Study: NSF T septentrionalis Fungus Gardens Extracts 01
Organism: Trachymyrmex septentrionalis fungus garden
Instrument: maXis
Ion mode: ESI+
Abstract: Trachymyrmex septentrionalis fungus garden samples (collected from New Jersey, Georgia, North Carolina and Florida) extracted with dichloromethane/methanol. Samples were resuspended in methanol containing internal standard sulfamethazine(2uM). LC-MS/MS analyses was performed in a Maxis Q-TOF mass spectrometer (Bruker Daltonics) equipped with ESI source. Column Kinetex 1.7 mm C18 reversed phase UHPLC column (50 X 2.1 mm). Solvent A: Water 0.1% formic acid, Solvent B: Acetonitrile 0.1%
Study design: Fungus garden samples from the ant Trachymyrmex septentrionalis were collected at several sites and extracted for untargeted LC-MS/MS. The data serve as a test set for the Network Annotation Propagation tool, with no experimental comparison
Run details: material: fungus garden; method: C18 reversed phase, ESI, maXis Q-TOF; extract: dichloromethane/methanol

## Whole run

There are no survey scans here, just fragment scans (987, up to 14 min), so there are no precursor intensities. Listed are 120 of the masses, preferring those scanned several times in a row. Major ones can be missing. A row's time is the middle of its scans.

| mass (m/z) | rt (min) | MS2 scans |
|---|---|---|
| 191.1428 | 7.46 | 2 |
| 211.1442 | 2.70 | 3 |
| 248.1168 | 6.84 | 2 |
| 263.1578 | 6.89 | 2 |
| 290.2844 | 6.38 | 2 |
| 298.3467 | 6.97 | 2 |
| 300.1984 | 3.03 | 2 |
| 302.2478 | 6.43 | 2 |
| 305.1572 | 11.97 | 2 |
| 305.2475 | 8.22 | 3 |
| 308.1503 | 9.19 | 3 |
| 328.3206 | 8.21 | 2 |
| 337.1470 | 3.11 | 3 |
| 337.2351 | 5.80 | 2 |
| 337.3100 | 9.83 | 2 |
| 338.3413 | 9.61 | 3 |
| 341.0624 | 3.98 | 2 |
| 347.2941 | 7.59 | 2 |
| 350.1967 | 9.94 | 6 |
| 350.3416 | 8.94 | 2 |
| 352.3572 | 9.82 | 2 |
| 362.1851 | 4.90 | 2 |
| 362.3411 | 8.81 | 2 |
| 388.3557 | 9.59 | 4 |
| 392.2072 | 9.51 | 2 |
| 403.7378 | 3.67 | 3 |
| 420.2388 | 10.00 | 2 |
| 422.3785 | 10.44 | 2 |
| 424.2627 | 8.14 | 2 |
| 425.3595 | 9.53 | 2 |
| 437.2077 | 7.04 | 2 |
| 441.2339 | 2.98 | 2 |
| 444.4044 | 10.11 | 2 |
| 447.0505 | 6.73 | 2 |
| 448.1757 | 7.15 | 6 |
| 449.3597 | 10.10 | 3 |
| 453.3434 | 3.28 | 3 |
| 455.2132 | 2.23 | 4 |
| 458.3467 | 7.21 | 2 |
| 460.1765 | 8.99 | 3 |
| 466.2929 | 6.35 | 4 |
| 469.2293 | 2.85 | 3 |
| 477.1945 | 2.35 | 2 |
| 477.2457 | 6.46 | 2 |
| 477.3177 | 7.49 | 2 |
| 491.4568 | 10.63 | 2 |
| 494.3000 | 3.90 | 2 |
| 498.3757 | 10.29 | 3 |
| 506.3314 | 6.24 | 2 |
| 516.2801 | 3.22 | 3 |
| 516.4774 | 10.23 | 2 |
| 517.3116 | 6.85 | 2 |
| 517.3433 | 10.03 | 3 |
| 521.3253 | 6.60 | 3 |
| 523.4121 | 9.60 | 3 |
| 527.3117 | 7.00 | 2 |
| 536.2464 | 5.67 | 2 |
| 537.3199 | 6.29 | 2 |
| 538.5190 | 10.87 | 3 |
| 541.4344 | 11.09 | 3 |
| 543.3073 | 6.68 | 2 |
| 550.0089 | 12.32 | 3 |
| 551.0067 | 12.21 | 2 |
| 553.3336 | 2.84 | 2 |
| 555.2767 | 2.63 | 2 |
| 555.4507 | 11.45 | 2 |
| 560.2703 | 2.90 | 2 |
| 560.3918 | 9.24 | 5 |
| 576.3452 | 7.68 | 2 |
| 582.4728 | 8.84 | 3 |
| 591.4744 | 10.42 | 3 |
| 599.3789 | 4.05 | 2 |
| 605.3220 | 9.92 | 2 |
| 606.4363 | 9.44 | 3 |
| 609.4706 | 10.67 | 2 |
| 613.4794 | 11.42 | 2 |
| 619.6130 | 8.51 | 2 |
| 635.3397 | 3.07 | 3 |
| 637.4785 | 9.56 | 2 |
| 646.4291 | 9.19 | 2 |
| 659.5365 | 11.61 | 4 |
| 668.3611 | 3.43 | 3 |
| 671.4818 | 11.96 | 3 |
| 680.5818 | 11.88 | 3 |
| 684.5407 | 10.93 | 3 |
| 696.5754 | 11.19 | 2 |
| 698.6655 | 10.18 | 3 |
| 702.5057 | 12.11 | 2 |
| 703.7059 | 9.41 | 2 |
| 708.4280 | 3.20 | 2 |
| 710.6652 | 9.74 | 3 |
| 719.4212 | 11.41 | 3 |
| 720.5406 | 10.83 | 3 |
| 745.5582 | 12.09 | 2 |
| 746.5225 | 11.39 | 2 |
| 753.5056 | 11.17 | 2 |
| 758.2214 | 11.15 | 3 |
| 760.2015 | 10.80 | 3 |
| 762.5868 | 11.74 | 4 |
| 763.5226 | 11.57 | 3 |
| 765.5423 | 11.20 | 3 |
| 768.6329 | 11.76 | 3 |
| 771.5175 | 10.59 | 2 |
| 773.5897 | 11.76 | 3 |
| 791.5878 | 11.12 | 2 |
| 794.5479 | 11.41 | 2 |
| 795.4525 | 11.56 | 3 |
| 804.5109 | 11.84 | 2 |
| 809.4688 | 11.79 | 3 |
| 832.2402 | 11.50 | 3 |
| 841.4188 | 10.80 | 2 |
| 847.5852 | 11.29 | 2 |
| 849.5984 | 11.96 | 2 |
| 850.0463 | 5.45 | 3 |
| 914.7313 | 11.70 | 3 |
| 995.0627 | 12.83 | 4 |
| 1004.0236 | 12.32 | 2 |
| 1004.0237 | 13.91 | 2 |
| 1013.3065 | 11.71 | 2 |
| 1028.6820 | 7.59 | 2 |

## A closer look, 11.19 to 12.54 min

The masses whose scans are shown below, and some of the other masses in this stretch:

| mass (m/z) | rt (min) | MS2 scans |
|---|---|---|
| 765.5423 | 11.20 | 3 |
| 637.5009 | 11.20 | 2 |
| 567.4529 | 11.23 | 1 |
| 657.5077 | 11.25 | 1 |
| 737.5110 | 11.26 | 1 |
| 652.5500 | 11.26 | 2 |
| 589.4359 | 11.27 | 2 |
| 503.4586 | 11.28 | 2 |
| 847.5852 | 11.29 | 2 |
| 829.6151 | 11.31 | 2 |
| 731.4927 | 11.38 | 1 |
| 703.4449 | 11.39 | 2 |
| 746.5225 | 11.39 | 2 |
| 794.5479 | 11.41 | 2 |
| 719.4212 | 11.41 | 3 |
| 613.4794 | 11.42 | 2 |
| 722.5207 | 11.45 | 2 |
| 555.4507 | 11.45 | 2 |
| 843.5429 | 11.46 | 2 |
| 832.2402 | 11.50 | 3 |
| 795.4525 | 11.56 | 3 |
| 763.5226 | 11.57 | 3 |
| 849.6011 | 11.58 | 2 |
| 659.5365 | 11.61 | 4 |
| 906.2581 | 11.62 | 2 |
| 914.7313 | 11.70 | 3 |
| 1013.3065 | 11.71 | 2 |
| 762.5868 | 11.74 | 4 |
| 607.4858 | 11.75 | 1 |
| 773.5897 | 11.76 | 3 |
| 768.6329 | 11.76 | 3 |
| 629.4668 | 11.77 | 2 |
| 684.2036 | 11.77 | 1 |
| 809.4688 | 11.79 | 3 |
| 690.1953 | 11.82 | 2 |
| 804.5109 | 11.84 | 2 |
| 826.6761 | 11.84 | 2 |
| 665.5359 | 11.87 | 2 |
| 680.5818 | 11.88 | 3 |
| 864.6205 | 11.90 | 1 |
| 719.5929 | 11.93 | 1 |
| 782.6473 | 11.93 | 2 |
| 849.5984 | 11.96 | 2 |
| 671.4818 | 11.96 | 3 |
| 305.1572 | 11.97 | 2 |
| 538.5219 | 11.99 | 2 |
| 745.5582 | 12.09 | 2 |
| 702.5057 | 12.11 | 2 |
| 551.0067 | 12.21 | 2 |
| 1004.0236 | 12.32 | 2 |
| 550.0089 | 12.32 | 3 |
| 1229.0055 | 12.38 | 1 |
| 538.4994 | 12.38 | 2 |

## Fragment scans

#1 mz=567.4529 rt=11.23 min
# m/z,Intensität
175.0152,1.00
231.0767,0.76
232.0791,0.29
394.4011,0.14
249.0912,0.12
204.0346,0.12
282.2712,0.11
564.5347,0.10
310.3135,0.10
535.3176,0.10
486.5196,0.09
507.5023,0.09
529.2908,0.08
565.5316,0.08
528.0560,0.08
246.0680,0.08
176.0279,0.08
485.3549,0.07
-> Best ion formula, uncertain: C36H64KO2+. This ion alone may not settle the call.

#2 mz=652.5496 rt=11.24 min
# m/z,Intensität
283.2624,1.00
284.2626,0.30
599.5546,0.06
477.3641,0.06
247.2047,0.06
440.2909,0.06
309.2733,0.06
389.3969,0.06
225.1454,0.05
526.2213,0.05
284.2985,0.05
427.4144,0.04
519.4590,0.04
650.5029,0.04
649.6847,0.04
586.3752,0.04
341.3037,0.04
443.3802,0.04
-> Best ion formula, uncertain: C39H74NO6+. (p = 0.81).
Peak formulas, by exact mass:
- m/z 519.4590 C30H63O6+
- m/z 427.4144 C27H55O3+
- m/z 283.2624 C18H35O2+
- m/z 247.2047 C17H27O+

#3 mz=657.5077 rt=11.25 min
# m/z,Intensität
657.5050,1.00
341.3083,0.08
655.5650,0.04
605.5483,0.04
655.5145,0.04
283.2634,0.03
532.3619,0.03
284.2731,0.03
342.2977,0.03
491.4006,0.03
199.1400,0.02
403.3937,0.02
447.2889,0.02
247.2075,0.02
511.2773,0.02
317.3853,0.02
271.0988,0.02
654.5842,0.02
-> Best ion formula, uncertain: C39H70NaO6+. This ion alone may not settle the call.

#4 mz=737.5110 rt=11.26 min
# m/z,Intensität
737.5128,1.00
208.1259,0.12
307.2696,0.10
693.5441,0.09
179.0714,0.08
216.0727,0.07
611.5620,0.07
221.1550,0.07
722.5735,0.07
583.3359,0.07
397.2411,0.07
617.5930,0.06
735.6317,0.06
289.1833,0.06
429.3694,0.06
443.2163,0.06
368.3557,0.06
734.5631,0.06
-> Best ion formula, uncertain: C40H75NaO8P+. This ion alone may not settle the call.

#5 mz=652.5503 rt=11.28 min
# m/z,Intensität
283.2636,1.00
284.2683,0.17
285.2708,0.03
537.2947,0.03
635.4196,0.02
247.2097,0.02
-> Best ion formula, uncertain: C39H74NO6+.
Peak formulas, by exact mass:
- m/z 283.2636 C18H35O2+

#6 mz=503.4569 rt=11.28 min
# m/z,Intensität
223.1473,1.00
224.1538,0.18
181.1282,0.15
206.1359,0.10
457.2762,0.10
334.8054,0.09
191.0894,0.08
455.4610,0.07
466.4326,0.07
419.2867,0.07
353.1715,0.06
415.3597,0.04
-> Candidate ion formulas, none certain: C32H59N2O2+ 0.10.

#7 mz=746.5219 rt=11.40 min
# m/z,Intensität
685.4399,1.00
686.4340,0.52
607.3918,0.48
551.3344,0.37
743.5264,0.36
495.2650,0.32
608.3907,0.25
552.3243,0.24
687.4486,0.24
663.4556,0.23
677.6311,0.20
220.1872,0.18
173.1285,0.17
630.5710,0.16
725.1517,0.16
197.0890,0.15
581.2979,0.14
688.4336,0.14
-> Precursor loses C3H9N to 687.4486.

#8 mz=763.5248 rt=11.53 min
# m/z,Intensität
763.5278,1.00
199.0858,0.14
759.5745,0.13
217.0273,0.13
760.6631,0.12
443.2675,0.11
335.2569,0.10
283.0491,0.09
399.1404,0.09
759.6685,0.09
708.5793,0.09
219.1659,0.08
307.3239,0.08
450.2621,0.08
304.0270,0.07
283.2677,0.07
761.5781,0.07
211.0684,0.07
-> Best ion formula, uncertain: C44H76O8P+. This ion alone may not settle the call.

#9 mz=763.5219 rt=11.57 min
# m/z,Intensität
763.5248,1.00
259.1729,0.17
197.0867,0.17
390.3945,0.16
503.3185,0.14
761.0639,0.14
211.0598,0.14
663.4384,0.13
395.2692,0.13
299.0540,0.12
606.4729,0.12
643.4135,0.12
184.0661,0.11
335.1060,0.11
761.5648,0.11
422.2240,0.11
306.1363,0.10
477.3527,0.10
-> Best ion formula, uncertain: C42H77NaO8P+. This ion alone may not settle the call.

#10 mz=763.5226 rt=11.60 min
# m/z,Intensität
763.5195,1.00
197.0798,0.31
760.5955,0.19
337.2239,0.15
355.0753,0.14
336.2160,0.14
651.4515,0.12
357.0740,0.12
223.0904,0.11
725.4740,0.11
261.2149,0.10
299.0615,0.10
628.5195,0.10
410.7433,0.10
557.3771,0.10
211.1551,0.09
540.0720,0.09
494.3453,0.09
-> Best ion formula, uncertain: C42H77NaO8P+. This ion alone may not settle the call.

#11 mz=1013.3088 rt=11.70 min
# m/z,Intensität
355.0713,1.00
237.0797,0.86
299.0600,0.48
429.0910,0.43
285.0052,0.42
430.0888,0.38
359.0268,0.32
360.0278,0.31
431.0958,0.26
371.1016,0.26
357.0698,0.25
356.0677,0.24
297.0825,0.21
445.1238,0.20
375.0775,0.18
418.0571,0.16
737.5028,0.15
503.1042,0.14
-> Reads as siloxane background ion. (p = 0.95)

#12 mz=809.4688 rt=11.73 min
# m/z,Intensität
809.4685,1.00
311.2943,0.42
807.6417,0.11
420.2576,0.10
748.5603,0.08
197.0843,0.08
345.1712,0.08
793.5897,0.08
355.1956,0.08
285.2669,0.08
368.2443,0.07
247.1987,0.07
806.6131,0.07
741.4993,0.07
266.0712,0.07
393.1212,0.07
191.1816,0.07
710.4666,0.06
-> Best ion formula, uncertain: C41H70NaO14+. This scan alone may not settle the call.

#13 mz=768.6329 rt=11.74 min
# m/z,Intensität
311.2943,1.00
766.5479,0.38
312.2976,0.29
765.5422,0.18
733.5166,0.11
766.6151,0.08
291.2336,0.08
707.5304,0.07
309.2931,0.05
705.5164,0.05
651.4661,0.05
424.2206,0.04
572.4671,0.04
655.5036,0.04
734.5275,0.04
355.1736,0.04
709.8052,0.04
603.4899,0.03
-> Best ion formula, uncertain: C45H86NO8+. (p = 0.57).
Peak formulas, by exact mass:
- m/z 311.2943 C20H39O2+

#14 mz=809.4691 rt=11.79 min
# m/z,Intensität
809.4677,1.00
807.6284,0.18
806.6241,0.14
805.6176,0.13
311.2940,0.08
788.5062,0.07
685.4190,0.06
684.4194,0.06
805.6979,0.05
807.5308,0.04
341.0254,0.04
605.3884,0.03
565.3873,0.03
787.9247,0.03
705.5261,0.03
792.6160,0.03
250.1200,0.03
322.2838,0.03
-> Best ion formula, uncertain: C41H70NaO14+. This scan alone may not settle the call.

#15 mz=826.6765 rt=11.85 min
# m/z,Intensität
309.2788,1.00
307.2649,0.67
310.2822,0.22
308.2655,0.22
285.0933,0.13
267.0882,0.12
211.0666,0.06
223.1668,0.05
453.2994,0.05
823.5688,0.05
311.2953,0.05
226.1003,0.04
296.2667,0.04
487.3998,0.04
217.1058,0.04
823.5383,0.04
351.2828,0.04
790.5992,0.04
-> Best ion formula, uncertain: C48H92NO9+. This ion alone may not settle the call.

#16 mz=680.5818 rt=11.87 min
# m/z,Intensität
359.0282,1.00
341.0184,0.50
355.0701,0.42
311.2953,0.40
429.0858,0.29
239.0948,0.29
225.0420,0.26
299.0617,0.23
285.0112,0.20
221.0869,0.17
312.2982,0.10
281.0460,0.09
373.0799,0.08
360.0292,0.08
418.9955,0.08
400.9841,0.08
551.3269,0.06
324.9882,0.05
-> Reads as siloxane background ion. (p = 0.95)

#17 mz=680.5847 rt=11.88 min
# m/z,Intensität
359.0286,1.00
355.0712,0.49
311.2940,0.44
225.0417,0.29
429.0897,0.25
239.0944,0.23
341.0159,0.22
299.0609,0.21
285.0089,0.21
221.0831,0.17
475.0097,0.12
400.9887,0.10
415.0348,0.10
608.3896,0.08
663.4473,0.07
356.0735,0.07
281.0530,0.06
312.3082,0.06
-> Reads as siloxane background ion. (p = 0.95)

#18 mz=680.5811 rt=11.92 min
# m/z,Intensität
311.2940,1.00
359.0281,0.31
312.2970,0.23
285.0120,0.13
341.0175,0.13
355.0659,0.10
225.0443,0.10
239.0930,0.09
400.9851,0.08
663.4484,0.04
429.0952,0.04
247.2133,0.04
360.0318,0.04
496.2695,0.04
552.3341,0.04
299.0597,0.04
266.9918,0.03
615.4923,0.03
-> Best ion formula, uncertain: C41H78NO6+.

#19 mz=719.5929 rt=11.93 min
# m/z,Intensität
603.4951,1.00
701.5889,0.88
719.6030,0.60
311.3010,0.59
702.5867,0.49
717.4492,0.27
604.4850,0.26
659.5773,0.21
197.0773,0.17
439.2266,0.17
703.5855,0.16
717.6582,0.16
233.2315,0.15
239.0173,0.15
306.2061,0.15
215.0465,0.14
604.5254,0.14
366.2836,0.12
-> Best ion formula, uncertain: C46H80NaO4+. This scan alone may not settle the call.

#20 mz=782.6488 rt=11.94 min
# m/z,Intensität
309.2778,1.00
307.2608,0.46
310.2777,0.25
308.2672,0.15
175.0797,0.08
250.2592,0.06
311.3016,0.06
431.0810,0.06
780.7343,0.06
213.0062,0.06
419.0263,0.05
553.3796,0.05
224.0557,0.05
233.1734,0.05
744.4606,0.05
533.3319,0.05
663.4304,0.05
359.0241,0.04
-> Best ion formula, uncertain: C46H88NO8+. (p = 0.51).
Peak formulas, by exact mass:
- m/z 309.2778 C20H37O2+
- m/z 224.0557 C10H10NO5+

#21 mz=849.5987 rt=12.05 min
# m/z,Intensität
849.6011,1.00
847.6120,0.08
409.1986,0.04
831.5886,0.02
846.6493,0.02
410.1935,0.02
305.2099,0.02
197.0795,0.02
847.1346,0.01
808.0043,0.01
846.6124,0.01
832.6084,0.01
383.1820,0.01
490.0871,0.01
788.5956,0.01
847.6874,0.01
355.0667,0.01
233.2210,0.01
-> Precursor loses H2O to 831.5886.

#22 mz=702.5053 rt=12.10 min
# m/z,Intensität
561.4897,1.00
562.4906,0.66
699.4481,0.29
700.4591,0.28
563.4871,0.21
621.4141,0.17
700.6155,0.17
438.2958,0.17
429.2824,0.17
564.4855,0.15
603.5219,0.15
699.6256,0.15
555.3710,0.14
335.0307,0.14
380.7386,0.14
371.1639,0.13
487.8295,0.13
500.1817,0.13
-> phosphatidylethanolamine; PE 33:2; C38H72NO8P; [M+H]+.
Peak formulas, by exact mass:
- m/z 603.5219 C38H69NO4+•
- m/z 561.4897 C36H65O4+
- m/z 438.2958 C21H45NO6P+

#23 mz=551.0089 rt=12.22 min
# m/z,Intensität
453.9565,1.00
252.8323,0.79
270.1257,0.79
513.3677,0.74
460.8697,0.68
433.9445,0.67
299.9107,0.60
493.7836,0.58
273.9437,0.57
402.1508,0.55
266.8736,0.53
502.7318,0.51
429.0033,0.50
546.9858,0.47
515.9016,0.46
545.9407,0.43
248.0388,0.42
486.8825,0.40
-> Reads as inorganic or metal-containing ion. (p = 0.65)

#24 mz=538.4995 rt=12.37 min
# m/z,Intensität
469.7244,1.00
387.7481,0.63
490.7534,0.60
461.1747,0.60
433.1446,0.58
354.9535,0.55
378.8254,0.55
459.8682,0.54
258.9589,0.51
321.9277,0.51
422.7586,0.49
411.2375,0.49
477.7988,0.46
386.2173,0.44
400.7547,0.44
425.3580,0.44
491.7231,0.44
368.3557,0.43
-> Reads as inorganic or metal-containing ion. (p = 0.65)

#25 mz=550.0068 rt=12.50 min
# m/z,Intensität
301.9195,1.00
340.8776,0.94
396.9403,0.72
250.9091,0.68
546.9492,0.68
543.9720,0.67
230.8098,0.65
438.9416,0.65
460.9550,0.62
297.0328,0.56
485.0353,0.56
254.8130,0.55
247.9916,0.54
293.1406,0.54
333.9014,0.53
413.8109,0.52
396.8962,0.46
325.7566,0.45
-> Reads as inorganic or metal-containing ion. (p = 0.65)

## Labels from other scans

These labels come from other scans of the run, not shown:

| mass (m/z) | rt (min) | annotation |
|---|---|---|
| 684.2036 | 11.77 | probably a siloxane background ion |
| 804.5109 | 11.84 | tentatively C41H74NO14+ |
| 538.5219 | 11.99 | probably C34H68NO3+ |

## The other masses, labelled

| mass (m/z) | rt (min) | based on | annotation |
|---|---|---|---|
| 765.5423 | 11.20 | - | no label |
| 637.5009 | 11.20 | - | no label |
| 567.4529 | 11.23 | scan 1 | tentatively C36H64KO2+ |
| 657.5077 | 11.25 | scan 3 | tentatively C39H70NaO6+ |
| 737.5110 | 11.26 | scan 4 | tentatively C40H75NaO8P+ |
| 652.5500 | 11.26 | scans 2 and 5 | tentatively C39H74NO6+ |
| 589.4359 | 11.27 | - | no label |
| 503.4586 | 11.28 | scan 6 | no label |
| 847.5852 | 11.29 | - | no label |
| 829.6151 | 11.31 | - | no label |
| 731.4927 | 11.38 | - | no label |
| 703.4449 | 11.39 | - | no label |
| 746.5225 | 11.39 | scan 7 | no label |
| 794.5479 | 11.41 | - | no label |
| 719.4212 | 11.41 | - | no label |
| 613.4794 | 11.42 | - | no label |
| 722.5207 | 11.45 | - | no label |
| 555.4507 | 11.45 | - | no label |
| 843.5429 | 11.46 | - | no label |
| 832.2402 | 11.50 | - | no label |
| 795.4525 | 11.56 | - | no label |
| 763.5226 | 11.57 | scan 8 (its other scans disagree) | tentatively C44H76O8P+ |
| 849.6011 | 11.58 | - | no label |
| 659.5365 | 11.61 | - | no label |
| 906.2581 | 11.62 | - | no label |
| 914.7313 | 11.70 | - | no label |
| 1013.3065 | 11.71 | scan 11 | probably a siloxane background ion |
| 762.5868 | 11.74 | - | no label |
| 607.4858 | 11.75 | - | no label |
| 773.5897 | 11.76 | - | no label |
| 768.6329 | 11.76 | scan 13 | tentatively C45H86NO8+ |
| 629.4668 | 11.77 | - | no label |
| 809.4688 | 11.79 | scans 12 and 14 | tentatively C41H70NaO14+ |
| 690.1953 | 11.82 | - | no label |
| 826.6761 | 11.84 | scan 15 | tentatively C48H92NO9+ |
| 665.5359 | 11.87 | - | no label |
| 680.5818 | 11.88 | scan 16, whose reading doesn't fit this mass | no label |
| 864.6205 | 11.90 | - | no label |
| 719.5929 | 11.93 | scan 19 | tentatively C46H80NaO4+ |
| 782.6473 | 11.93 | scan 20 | tentatively C46H88NO8+ |
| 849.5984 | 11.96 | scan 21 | no label |
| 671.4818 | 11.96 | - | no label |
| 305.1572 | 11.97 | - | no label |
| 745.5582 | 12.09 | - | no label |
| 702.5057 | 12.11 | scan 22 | PE 33:2, C38H72NO8P [M+H]+ |
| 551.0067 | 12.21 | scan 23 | probably an inorganic or metal-containing ion |
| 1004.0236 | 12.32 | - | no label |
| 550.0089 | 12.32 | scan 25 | probably an inorganic or metal-containing ion |
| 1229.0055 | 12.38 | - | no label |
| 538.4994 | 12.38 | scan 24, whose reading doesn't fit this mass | no label |